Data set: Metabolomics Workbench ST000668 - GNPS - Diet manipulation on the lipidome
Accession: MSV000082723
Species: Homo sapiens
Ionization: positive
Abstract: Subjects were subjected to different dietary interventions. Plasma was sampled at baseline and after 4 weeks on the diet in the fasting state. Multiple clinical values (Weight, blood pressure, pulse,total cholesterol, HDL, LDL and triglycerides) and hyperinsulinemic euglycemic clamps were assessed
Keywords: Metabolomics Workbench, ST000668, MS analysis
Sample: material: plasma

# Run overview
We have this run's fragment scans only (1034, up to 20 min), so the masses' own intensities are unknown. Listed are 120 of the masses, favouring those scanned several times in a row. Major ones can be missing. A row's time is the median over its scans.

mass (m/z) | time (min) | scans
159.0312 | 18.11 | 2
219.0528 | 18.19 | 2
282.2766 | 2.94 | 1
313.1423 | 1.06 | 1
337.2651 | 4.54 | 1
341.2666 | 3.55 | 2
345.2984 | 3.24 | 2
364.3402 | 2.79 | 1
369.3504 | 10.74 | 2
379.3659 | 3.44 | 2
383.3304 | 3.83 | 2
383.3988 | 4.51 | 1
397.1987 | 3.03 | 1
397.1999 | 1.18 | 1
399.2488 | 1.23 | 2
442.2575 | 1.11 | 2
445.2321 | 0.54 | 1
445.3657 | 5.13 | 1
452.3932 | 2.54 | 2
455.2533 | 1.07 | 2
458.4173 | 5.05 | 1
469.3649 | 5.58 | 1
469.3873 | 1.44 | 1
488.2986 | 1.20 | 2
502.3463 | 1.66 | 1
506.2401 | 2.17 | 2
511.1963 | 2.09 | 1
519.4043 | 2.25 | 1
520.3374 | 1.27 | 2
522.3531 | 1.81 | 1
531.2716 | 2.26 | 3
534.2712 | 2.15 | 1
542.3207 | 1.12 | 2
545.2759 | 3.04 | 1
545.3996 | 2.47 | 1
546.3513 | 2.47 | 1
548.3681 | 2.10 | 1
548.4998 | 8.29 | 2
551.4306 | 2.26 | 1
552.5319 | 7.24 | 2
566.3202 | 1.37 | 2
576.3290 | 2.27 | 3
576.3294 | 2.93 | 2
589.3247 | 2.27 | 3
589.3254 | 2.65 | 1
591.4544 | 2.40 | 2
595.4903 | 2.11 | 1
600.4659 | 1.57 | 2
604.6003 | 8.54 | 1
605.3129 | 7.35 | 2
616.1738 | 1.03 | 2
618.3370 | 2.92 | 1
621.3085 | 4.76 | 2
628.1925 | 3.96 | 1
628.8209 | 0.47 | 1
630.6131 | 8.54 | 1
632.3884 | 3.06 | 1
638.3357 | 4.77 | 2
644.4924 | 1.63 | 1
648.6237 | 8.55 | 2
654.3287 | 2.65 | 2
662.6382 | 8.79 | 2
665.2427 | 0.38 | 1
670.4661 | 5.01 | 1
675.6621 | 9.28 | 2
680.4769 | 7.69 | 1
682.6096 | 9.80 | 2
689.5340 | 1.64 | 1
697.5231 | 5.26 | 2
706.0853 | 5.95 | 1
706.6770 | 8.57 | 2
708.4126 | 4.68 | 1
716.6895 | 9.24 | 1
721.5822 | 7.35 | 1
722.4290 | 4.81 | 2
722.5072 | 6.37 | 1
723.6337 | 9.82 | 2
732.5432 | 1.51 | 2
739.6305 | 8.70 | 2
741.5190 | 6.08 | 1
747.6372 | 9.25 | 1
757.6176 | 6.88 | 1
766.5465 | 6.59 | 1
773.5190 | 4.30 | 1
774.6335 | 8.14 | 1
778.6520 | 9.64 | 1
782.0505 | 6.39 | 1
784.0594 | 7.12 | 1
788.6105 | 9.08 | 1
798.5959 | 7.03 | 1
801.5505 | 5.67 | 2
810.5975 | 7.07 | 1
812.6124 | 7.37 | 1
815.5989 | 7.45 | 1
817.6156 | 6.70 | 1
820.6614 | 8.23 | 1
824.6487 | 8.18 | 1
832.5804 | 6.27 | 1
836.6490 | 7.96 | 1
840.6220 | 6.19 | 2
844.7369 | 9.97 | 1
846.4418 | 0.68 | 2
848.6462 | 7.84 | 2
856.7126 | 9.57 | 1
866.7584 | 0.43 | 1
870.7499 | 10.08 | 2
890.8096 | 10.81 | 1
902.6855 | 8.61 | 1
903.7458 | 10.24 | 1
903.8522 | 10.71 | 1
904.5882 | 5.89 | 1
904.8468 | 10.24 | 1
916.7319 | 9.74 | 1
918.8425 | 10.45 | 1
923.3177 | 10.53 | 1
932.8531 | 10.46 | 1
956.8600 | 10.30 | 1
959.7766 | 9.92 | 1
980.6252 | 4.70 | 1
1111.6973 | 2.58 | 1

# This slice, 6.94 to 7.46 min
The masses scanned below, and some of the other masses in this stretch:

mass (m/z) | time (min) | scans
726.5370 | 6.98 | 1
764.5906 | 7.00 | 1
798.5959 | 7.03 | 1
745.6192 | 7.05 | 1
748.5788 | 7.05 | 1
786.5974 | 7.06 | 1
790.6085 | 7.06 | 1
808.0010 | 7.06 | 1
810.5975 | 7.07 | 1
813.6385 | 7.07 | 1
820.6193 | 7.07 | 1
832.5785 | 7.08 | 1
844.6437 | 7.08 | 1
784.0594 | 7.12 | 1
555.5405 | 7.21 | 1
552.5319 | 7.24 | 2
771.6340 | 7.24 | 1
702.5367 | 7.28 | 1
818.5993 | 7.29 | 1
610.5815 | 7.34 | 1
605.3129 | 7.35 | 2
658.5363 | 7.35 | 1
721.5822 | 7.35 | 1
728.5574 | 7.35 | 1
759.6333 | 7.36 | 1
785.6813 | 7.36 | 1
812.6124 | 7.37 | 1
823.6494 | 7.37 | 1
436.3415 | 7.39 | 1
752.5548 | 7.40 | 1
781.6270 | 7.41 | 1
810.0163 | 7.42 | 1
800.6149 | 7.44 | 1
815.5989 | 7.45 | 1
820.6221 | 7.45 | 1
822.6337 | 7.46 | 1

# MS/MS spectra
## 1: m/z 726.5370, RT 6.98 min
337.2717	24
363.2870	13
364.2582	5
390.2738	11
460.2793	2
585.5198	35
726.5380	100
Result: Ion formula C41H77NO7P+; adduct and structure open. (p = 0.99) Class: Glycerophospholipids.

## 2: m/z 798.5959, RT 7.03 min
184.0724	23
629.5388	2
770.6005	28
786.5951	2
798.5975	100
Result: Ion formula C45H85NO8P+; adduct and structure open. (p = 0.95) Class: Glycerophospholipids.

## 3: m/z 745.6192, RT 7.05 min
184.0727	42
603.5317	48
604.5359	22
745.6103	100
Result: Fragments are those of a sphingomyelin. Mass fits SM 37:1;O2, C42H85N2O6P, as [M+H]+. Sum composition; the individual chains are not resolved.

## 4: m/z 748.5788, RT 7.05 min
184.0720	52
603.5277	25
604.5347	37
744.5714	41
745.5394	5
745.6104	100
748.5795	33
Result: Fragments are those of a phosphatidylcholine. Mass fits PC 33:0, C41H82NO8P, as [M+H]+.

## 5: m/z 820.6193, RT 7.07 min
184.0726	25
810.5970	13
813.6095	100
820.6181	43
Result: Tentative composition C48H87NO7P+. Some main peaks are unassigned, so the spectrum may be mixed.

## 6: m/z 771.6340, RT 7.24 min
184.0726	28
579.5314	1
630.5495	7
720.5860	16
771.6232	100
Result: sphingomyelin; SM 39:2;O2; C44H87N2O6P; [M+H]+.

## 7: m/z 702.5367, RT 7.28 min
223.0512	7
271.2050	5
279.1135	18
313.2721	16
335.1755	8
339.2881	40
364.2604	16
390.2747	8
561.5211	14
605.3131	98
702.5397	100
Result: Ion formula C39H77NO7P+; adduct and structure open. (p = 0.92)

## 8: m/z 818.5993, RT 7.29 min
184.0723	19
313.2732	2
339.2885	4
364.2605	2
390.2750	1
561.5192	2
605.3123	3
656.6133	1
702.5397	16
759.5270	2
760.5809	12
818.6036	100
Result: Likely formula C48H84NO7P ([M+H]+, ion C48H85NO7P+). (p = 0.72) Class: Glycerophospholipids. A better scan would help confirm this.

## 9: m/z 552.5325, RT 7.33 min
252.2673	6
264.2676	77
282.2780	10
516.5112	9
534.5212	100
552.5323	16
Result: Cer 18:1;O2/17:0, C35H69NO3, [M+H]+; ceramide by its class-specific fragments. Double-bond positions are not determined.

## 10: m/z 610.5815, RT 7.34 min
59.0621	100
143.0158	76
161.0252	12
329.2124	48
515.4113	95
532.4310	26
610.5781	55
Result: Reads as inorganic or metal-containing ion. A better scan would help confirm this. (p = 0.72)

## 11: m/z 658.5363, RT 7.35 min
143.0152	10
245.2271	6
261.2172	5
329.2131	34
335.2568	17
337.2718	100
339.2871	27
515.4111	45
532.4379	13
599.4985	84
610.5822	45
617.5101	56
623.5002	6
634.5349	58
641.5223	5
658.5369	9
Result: Ion formula C41H72NO5+; adduct and structure open. (p = 1.00) Class: Glycerolipids.

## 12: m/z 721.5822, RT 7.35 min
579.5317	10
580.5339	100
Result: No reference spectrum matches. Candidate ion formulas, none certain: C39H82N2O7P+ 0.19.

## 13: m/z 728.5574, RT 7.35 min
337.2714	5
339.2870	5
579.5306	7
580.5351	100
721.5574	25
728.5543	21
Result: Ion formula C41H79NO7P+; adduct and structure open. (p = 0.90)

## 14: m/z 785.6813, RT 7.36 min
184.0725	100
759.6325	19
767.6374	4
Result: Tentative composition C46H94N2O5P+. (p = 0.53)

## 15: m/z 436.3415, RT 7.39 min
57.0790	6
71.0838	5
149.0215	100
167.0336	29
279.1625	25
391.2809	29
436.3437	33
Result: Likely formula C26H42O4 ([M+NH4]+, ion C26H46NO4+). (p = 0.87). Class: Benzene and substituted derivatives. A better scan would help confirm this.
Candidates for C26H42O4 [M+NH4]+, with the chance of each:
- Dinonyl phthalate, CCCCCCCCCOC(=O)c1ccccc1C(=O)OCCCCCCCCC 10%
- Octyl decyl phthalate, CCCCCCCCCCOC(=O)c1ccccc1C(=O)OCCCCCCCC 5%
- 1-O-heptyl 2-O-undecyl benzene-1,2-dicarboxylate, CCCCCCCCCCCOC(=O)c1ccccc1C(=O)OCCCCCCC 3%
- bis(2-ethylheptyl) benzene-1,2-dicarboxylate, CCCCCC(CC)COC(=O)c1ccccc1C(=O)OCC(CC)CCCCC 3%
- not listed 79%

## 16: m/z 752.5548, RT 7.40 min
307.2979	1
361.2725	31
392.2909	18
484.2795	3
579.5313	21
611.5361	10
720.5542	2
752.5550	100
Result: Ion formula C43H79NO7P+; adduct and structure open. (p = 0.99) Class: Glycerophospholipids.

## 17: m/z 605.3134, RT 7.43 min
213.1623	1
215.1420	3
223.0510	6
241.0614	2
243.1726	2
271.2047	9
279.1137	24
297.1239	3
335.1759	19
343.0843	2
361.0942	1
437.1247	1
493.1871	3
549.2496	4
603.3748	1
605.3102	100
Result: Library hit: Bis (2,4-di-tert-butylphenyl) pentaerythritol diphosphite; C33H50O6P2; [M+H]+; CC(C)(C)c1ccc(OP2OCC3(CO2)COP(Oc2ccc(C(C)(C)C)cc2C(C)(C)C)OC3)c(C(C)(C)C)c1. A positional isomer or stereoisomer could give the same spectrum.

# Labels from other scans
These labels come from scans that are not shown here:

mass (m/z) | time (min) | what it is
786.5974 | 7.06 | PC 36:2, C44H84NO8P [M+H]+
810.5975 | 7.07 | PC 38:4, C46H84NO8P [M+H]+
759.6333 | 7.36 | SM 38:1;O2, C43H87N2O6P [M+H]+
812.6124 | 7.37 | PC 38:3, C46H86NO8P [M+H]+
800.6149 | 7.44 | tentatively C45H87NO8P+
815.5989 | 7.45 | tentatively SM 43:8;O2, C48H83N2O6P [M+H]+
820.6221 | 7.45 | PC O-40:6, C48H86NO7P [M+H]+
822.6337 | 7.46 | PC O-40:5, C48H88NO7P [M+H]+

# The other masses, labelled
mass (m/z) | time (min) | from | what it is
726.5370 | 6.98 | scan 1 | C41H77NO7P+
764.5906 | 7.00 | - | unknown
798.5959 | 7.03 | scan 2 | C45H85NO8P+
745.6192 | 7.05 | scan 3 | SM 37:1;O2, C42H85N2O6P [M+H]+
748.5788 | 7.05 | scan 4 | PC 33:0, C41H82NO8P [M+H]+
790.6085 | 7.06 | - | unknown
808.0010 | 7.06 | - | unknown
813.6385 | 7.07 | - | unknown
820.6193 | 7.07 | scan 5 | tentatively C48H87NO7P+ (the spectrum may be mixed)
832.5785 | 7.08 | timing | probably [M+Na]+ of the molecule that gives 810.5975 (PC 38:4)
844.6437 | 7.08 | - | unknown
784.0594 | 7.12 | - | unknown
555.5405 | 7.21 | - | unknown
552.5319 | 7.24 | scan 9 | Cer 18:1;O2/17:0, C35H69NO3 [M+H]+
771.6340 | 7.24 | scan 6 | SM 39:2;O2, C44H87N2O6P [M+H]+
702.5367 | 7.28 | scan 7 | C39H77NO7P+
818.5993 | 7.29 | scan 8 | probably C48H84NO7P [M+H]+
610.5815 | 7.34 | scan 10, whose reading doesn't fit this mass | unknown
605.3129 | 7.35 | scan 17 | putatively Bis (2,4-di-tert-butylphenyl) pentaerythritol diphosphite, C33H50O6P2 [M+H]+, usually a lab contaminant
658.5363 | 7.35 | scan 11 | C41H72NO5+
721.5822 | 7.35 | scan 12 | unknown
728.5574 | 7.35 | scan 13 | C41H79NO7P+
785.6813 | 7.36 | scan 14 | tentatively C46H94N2O5P+
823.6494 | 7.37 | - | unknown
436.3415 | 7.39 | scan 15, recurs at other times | probably C26H42O4 [M+NH4]+ (perhaps background, or a peak's tail)
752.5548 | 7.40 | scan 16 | C43H79NO7P+
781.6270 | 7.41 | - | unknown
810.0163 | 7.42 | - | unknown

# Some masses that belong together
- At 7.07 min, 2 masses probably come from one molecule, PC 38:4 (C46H84NO8P): 810.5975 [M+H]+ and 832.5785 [M+Na]+.